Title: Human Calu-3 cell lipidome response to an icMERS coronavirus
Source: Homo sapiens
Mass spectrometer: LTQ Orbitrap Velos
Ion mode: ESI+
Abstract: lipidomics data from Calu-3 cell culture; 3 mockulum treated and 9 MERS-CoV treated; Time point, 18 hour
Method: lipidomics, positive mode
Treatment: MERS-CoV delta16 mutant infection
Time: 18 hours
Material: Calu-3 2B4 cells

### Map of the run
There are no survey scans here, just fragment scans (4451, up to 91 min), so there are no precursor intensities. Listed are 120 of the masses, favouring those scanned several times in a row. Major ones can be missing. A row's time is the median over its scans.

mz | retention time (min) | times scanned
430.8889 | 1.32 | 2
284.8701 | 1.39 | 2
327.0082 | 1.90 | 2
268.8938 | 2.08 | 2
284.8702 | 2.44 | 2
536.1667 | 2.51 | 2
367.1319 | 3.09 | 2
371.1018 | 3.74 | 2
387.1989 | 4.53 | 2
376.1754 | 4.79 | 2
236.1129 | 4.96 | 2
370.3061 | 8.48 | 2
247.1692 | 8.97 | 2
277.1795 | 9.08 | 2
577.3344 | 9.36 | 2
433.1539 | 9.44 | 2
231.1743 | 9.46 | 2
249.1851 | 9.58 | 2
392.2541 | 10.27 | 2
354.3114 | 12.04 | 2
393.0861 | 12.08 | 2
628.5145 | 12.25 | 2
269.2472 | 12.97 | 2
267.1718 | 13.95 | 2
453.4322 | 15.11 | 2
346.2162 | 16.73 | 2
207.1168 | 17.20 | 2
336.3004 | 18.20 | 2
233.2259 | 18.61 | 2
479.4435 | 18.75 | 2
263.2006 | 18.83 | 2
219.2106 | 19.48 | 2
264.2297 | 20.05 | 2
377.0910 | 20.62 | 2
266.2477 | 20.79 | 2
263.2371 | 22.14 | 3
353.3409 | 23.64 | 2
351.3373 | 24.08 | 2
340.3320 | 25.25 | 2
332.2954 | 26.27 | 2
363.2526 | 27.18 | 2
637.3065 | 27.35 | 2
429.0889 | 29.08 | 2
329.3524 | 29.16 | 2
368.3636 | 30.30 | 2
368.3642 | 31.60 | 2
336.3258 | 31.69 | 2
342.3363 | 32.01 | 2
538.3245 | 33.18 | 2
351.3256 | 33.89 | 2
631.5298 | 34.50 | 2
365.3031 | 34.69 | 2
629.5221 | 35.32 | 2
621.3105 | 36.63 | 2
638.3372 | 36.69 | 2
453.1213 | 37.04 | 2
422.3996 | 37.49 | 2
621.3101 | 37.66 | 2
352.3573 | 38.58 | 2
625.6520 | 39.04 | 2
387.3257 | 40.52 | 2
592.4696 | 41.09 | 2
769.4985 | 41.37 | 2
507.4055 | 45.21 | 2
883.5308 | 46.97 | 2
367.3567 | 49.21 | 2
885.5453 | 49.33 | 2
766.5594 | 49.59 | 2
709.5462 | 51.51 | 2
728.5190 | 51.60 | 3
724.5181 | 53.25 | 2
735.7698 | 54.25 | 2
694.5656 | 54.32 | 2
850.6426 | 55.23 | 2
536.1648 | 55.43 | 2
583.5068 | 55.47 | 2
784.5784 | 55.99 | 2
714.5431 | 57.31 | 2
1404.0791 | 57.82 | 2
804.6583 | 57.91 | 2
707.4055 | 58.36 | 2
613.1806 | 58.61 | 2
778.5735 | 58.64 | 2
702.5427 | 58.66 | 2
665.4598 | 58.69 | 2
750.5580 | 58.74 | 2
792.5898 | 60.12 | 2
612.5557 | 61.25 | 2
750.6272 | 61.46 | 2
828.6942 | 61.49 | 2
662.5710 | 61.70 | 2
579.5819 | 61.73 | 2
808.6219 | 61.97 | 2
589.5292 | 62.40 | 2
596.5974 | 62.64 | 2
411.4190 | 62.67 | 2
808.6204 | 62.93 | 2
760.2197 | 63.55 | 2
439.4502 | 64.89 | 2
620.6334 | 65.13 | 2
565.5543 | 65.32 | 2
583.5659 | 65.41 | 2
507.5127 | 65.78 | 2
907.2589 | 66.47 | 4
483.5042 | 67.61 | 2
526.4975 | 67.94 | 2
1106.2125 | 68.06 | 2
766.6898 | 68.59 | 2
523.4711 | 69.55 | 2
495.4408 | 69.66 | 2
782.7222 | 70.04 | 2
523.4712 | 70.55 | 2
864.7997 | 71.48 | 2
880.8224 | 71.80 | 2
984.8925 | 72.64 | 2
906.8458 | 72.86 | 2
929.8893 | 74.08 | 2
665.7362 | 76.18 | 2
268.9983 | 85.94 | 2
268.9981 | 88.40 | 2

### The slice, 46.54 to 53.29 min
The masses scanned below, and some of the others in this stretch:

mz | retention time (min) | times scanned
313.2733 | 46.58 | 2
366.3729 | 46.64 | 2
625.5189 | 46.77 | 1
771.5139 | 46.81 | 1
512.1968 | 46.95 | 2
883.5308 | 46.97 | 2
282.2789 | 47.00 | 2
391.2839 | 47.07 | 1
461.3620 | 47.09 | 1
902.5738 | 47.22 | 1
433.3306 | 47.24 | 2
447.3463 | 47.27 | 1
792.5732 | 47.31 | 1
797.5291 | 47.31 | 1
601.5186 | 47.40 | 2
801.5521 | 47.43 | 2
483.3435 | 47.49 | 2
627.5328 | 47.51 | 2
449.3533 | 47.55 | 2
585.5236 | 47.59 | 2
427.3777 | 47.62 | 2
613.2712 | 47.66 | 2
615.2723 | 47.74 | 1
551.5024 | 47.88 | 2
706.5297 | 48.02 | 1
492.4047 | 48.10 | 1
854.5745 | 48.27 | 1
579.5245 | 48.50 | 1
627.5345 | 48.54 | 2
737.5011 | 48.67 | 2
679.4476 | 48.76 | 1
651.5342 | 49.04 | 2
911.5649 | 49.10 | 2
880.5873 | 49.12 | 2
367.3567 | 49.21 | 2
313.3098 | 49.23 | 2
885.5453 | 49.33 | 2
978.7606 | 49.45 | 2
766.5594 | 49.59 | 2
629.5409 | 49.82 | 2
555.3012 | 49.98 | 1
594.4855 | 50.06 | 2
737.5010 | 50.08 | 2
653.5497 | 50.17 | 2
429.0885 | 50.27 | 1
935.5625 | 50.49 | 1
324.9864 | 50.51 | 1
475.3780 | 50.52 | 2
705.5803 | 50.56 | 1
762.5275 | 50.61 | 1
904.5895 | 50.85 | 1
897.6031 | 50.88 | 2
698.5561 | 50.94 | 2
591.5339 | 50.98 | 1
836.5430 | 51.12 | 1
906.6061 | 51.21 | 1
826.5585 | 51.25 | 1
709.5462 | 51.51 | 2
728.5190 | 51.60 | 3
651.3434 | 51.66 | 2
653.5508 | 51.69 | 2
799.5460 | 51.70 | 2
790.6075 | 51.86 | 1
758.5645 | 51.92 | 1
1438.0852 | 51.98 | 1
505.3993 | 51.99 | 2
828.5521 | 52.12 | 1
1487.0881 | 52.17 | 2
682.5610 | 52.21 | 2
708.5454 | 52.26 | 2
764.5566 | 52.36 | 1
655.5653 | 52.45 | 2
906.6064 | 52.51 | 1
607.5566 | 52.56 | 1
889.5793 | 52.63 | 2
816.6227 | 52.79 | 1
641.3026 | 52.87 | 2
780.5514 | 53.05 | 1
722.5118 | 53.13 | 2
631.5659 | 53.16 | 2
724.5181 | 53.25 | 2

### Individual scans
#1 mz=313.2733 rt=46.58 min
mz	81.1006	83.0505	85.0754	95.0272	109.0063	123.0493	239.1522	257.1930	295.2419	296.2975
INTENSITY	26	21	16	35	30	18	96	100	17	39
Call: Low-mass fragments fit 85.0754 C4H9N2+.

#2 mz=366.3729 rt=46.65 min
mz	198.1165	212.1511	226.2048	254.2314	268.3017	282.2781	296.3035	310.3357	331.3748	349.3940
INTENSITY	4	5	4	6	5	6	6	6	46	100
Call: Composition C24H48NO+; not identified further. A better scan would help confirm this. Some main peaks are unassigned, so the spectrum may be mixed.

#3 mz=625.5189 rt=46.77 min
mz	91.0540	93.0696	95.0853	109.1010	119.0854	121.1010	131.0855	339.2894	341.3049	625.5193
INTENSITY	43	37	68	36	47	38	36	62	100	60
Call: Ion formula probably C41H69O4+.
Peak formulas, by exact mass:
- m/z 625.5193 C41H69O4+ (precursor)
- m/z 341.3049 C21H41O3+
- m/z 339.2894 C21H39O3+
- m/z 131.0855 C10H11+
- m/z 121.1010 C9H13+
- m/z 119.0854 C9H11+
- m/z 109.1010 C8H13+
- m/z 95.0853 C7H11+
- m/z 93.0696 C7H9+
- m/z 91.0540 C7H7+

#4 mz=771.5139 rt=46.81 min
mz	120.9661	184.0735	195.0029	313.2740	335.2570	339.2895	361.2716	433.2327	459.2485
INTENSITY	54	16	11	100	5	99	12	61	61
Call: Ion formula probably C40H77NaO10P+.
Peak formulas, by exact mass:
- m/z 459.2485 C21H41NaO7P+
- m/z 433.2327 C19H39NaO7P+
- m/z 361.2716 C21H38NaO3+
- m/z 339.2895 C21H39O3+
- m/z 313.2740 C19H37O3+
- m/z 195.0029 C3H9NaO6P+

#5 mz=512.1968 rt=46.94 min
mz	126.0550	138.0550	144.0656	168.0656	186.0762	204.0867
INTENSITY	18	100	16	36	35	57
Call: [M+H-H2O]+ of C20H35NO15; a weak lead is globo-H, CC(=O)NC1C(O)OC(CO)C(O)C1OC1OC(CO)C(O)C(O)C1OC1OC(C)C(O)C(O)C1O or something close to it. Class: Organooxygen compounds.
Candidates for C20H35NO15 [M+H-H2O]+, with the chance of each:
- globo-H, CC(=O)NC1C(O)OC(CO)C(O)C1OC1OC(CO)C(O)C(O)C1OC1OC(C)C(O)C(O)C1O: 31%
- Glycan Le-X Trisaccharide, CC(=O)NC1C(O)OC(CO)C(OC2OC(CO)C(O)C(O)C2O)C1OC1OC(C)C(O)C(O)C1O: 8%
- Glycan Le-A Trisaccharide, CC(=O)NC1C(O)OC(CO)C(OC2OC(C)C(O)C(O)C2O)C1OC1OC(CO)C(O)C(O)C1O: 6%
- not listed: 55%
Peak formulas, by exact mass:
- m/z 204.0867 C8H14NO5+
- m/z 186.0762 C8H12NO4+
- m/z 168.0656 C8H10NO3+
- m/z 144.0656 C6H10NO3+
- m/z 138.0550 C7H8NO2+
- m/z 126.0550 C6H8NO2+

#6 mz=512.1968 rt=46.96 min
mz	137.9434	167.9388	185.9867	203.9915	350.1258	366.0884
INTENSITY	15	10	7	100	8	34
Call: Composition C20H34NO14+; not identified further. A better scan would help confirm this.

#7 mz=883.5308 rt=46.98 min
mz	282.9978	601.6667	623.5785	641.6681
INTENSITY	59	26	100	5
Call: Ion C45H81NaO13P+, likely [M+Na]+ of C45H81O13P; structure open. A better scan would help confirm this.
Peak formulas, by exact mass:
- m/z 623.5785 C43H75O2+
- m/z 282.9978 C9H9NaO7P+

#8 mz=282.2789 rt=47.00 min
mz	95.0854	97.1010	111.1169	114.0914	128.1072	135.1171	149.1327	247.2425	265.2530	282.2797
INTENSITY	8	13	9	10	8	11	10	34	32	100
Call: Tentatively the lipid FA 18:1 amide (C18H35NO, [M+H]+).
Peak formulas, by exact mass:
- m/z 282.2797 C18H36NO+ (precursor)
- m/z 265.2530 C18H33O+
- m/z 247.2425 C18H31+
- m/z 149.1327 C11H17+
- m/z 135.1171 C10H15+
- m/z 128.1072 C7H14NO+
- m/z 114.0914 C6H12NO+
- m/z 111.1169 C8H15+
- m/z 97.1010 C7H13+
- m/z 95.0854 C7H11+

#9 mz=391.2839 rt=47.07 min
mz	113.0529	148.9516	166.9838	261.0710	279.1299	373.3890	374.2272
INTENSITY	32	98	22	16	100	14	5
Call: Ion formula probably C24H39O4+. A better scan would help confirm this. Some main peaks are unassigned, so the spectrum may be mixed.

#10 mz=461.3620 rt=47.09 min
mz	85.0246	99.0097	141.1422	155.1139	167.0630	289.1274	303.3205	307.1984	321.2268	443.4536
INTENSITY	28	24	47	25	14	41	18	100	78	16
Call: Ion formula probably C29H49O4+. A better scan would help confirm this. Some main peaks are unassigned, so the spectrum may be mixed.

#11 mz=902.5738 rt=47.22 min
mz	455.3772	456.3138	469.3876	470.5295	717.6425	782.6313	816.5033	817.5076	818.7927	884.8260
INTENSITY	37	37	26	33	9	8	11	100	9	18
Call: Ion formula probably C47H85NO13P+. Another ion of the same compound would help confirm this.
Peak formulas, by exact mass:
- m/z 817.5076 C42H76NO12P+•
- m/z 816.5033 C42H75NO12P+
- m/z 717.6425 C46H85O5+
- m/z 469.3876 C28H53O5+
- m/z 455.3772 C30H49NO2+•

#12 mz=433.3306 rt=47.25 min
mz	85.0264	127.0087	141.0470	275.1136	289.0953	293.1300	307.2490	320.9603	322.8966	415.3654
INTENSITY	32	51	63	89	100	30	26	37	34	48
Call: Ion formula probably C27H45O4+. A better scan would help confirm this. Some main peaks are unassigned, so the spectrum may be mixed.

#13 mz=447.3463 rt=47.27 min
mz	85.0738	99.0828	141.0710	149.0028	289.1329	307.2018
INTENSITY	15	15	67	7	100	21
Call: Ion formula probably C28H47O4+. A better scan would help confirm this. Some main peaks are unassigned, so the spectrum may be mixed.

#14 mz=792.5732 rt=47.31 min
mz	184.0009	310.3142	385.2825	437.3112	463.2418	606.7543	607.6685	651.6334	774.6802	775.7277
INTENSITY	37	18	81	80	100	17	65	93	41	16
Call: Ion formula probably C42H83NO10P+.

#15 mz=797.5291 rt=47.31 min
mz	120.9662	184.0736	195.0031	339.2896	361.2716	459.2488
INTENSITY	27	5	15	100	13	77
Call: Ion formula probably C42H79NaO10P+.
Peak formulas, by exact mass:
- m/z 361.2716 C21H38NaO3+
- m/z 339.2896 C21H39O3+
- m/z 195.0031 C3H9NaO6P+

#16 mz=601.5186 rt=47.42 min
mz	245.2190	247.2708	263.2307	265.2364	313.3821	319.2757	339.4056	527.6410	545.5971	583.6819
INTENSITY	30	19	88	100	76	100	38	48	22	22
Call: Ion formula probably C39H69O4+.

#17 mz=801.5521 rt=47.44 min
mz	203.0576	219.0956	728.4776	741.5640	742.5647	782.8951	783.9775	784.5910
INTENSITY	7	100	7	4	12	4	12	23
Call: Ion formula probably C48H73N4O6+. Another ion of the same compound would help confirm this.

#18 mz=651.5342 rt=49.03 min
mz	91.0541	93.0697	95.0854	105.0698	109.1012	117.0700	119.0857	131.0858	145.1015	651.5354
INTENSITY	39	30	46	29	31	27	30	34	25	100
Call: Composition C43H71O4+; not identified further.
Peak formulas, by exact mass:
- m/z 651.5354 C43H71O4+ (precursor)
- m/z 145.1015 C11H13+
- m/z 131.0858 C10H11+
- m/z 119.0857 C9H11+
- m/z 117.0700 C9H9+
- m/z 109.1012 C8H13+
- m/z 105.0698 C8H9+
- m/z 95.0854 C7H11+
- m/z 93.0697 C7H9+
- m/z 91.0541 C7H7+

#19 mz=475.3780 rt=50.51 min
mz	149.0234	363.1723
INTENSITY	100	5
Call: Ion C30H51O4+, likely [M+H]+ of C30H50O4; structure open.
Peak formulas, by exact mass:
- m/z 149.0234 C8H5O3+

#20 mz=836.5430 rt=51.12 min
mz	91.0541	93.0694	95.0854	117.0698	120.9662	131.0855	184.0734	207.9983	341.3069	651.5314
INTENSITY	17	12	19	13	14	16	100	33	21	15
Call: Lipid PS 40:6 (C46H78NO10P, [M+H]+); chains and positions are not fixed.
Peak formulas, by exact mass:
- m/z 341.3069 C24H39N+•
- m/z 184.0734 C5H15NO4P+
- m/z 131.0855 C10H11+
- m/z 117.0698 C9H9+
- m/z 95.0854 C7H11+
- m/z 93.0694 C7H9+
- m/z 91.0541 C7H7+

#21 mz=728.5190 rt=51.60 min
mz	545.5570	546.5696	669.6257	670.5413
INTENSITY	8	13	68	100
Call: Composition C38H76NNaO8P+; not identified further. A better scan would help confirm this.

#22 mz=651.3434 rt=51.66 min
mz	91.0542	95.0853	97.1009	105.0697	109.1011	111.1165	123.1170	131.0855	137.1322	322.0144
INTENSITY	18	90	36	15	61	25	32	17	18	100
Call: Low-mass fragments fit 137.1322 C10H17+, 131.0855 C10H11+, 123.1170 C9H15+, 111.1165 C8H15+, 109.1011 C8H13+, 105.0697 C8H9+, 97.1009 C7H13+, 95.0853 C7H11+, 91.0542 C7H7+. Possible markers: 91.0542 (benzyl or tropylium).

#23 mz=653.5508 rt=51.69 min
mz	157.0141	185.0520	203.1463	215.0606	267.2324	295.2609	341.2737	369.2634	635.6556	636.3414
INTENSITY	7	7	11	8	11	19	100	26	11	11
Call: Composition C43H73O4+; not identified further. A better scan would help confirm this. Some main peaks are unassigned, so the spectrum may be mixed.

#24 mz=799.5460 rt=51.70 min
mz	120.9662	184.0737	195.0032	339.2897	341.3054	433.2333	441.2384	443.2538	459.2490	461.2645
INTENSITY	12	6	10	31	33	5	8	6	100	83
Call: Ion formula probably C42H81NaO10P+.
Peak formulas, by exact mass:
- m/z 443.2538 C21H41NaO6P+
- m/z 441.2384 C21H39NaO6P+
- m/z 341.3054 C21H41O3+
- m/z 339.2897 C21H39O3+
- m/z 195.0032 C3H9NaO6P+

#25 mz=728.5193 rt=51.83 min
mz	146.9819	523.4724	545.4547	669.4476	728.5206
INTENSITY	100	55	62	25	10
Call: Ion C38H76NNaO8P+, likely [M+Na]+ of C38H76NO8P; structure open. Class: Glycerophospholipids.
Peak formulas, by exact mass:
- m/z 728.5206 C38H76NNaO8P+ (precursor)
- m/z 669.4476 C35H67NaO8P+
- m/z 523.4724 C33H63O4+
- m/z 146.9819 C2H5NaO4P+

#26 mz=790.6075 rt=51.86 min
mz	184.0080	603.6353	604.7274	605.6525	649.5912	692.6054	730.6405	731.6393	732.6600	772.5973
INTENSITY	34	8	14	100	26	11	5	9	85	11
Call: Mass differences fit H2O to 772.5973, C2H8NO4P to 649.5912.

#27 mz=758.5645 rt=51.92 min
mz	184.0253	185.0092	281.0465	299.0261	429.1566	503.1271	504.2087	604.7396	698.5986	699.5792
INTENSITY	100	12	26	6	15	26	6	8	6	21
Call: Ion formula probably C42H81NO8P+. A better scan would help confirm this.

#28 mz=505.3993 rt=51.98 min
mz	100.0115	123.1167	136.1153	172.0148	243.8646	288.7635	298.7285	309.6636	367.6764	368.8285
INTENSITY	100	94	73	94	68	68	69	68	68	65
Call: Ion formula probably C30H53N2O4+. A better scan would help confirm this.

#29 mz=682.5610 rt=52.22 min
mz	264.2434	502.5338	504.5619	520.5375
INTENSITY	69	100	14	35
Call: Reads as inorganic or metal-containing ion. A better scan would help confirm this.

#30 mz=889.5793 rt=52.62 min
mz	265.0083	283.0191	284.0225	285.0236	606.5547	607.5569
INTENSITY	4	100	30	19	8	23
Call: Ion formula probably C47H86O13P+. Another ion of the same compound would help confirm this.

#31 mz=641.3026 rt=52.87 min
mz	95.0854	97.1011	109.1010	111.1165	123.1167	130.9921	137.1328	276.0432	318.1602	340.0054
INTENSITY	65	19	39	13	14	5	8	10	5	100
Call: Low-mass fragments fit 137.1328 C10H17+, 123.1167 C9H15+, 111.1165 C8H15+, 109.1010 C8H13+, 97.1011 C7H13+, 95.0854 C7H11+.

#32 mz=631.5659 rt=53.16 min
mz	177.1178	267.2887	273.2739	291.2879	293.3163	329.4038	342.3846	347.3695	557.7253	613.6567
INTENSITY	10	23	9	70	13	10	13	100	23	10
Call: Composition C41H75O4+; not identified further. A better scan would help confirm this.

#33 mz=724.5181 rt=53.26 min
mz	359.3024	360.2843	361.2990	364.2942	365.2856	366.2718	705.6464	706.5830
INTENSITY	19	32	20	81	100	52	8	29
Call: Ion formula probably C41H73NO7P+. What was isolated is the M+2 isotope of that ion.

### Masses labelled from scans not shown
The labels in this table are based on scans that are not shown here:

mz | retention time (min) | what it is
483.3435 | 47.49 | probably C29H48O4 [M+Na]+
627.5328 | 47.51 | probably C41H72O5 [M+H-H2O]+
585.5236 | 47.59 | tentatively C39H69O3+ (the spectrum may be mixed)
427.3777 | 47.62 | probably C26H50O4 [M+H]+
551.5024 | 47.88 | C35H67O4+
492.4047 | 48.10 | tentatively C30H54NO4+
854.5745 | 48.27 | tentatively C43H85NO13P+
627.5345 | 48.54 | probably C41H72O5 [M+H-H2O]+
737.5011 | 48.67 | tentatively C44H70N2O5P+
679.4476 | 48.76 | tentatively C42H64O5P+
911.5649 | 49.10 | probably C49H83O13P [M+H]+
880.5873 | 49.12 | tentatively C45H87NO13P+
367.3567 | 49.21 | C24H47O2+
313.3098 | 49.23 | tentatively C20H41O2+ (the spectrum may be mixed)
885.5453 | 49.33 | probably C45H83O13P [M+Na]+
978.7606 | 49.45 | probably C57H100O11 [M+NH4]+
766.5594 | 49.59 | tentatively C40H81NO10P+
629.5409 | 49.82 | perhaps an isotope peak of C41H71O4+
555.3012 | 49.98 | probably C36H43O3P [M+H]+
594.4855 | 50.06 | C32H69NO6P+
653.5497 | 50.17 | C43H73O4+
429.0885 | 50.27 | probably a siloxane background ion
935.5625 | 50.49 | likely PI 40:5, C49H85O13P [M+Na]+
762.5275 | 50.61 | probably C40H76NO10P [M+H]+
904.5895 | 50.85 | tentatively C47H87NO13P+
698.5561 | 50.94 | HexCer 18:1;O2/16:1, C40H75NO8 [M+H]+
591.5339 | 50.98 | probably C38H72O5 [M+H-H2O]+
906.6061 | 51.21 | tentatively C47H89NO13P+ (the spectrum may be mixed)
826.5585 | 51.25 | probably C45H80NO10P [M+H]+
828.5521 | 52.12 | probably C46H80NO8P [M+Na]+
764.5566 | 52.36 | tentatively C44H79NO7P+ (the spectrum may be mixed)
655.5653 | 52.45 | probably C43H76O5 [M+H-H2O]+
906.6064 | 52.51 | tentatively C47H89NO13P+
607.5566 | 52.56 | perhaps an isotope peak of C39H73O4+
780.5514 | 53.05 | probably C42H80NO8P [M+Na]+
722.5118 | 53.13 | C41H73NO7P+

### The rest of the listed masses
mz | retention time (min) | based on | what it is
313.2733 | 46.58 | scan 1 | unknown
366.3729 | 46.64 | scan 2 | probably C24H48NO+ (the spectrum may be mixed)
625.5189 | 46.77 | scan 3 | tentatively C41H69O4+
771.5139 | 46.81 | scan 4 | tentatively C40H77NaO10P+
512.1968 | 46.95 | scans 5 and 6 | tentatively globo-H or an isomer, C20H35NO15 [M+H-H2O]+
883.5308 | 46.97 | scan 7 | probably C45H81O13P [M+Na]+
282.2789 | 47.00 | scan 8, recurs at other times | tentatively FA 18:1 amide, C18H35NO [M+H]+, usually a lab contaminant (perhaps background, or a peak's tail)
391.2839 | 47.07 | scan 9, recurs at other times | tentatively C24H39O4+ (the spectrum may be mixed) (perhaps background, or a peak's tail)
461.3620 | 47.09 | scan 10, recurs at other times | tentatively C29H49O4+ (the spectrum may be mixed) (perhaps background, or a peak's tail)
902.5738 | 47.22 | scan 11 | tentatively C47H85NO13P+
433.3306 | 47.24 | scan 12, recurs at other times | tentatively C27H45O4+ (the spectrum may be mixed) (perhaps background, or a peak's tail)
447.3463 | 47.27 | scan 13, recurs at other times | tentatively C28H47O4+ (the spectrum may be mixed) (perhaps background, or a peak's tail)
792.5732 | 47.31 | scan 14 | tentatively C42H83NO10P+
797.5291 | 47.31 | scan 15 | tentatively C42H79NaO10P+
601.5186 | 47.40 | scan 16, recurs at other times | tentatively C39H69O4+ (perhaps background, or a peak's tail)
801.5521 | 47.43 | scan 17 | tentatively C48H73N4O6+
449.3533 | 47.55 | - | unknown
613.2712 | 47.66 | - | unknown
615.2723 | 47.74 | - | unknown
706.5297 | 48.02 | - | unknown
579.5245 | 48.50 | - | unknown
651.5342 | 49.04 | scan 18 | C43H71O4+
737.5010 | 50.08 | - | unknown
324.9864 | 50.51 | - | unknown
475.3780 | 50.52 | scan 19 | probably C30H50O4 [M+H]+
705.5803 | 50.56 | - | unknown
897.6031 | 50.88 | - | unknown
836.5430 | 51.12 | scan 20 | PS 40:6, C46H78NO10P [M+H]+
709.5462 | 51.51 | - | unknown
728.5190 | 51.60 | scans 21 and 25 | probably C38H76NO8P [M+Na]+
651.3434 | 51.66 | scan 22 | unknown
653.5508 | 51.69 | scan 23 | probably C43H73O4+ (the spectrum may be mixed)
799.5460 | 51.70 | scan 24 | tentatively C42H81NaO10P+
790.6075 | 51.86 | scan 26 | unknown
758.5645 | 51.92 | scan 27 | tentatively C42H81NO8P+
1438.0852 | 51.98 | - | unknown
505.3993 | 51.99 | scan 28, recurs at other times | tentatively C30H53N2O4+ (perhaps background, or a peak's tail)
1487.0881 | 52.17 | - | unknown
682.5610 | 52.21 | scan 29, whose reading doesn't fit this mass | unknown
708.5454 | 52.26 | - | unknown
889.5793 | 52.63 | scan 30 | tentatively C47H86O13P+
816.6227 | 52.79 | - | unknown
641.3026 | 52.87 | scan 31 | unknown
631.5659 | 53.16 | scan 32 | probably C41H75O4+
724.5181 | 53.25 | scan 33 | perhaps an isotope peak of C41H73NO7P+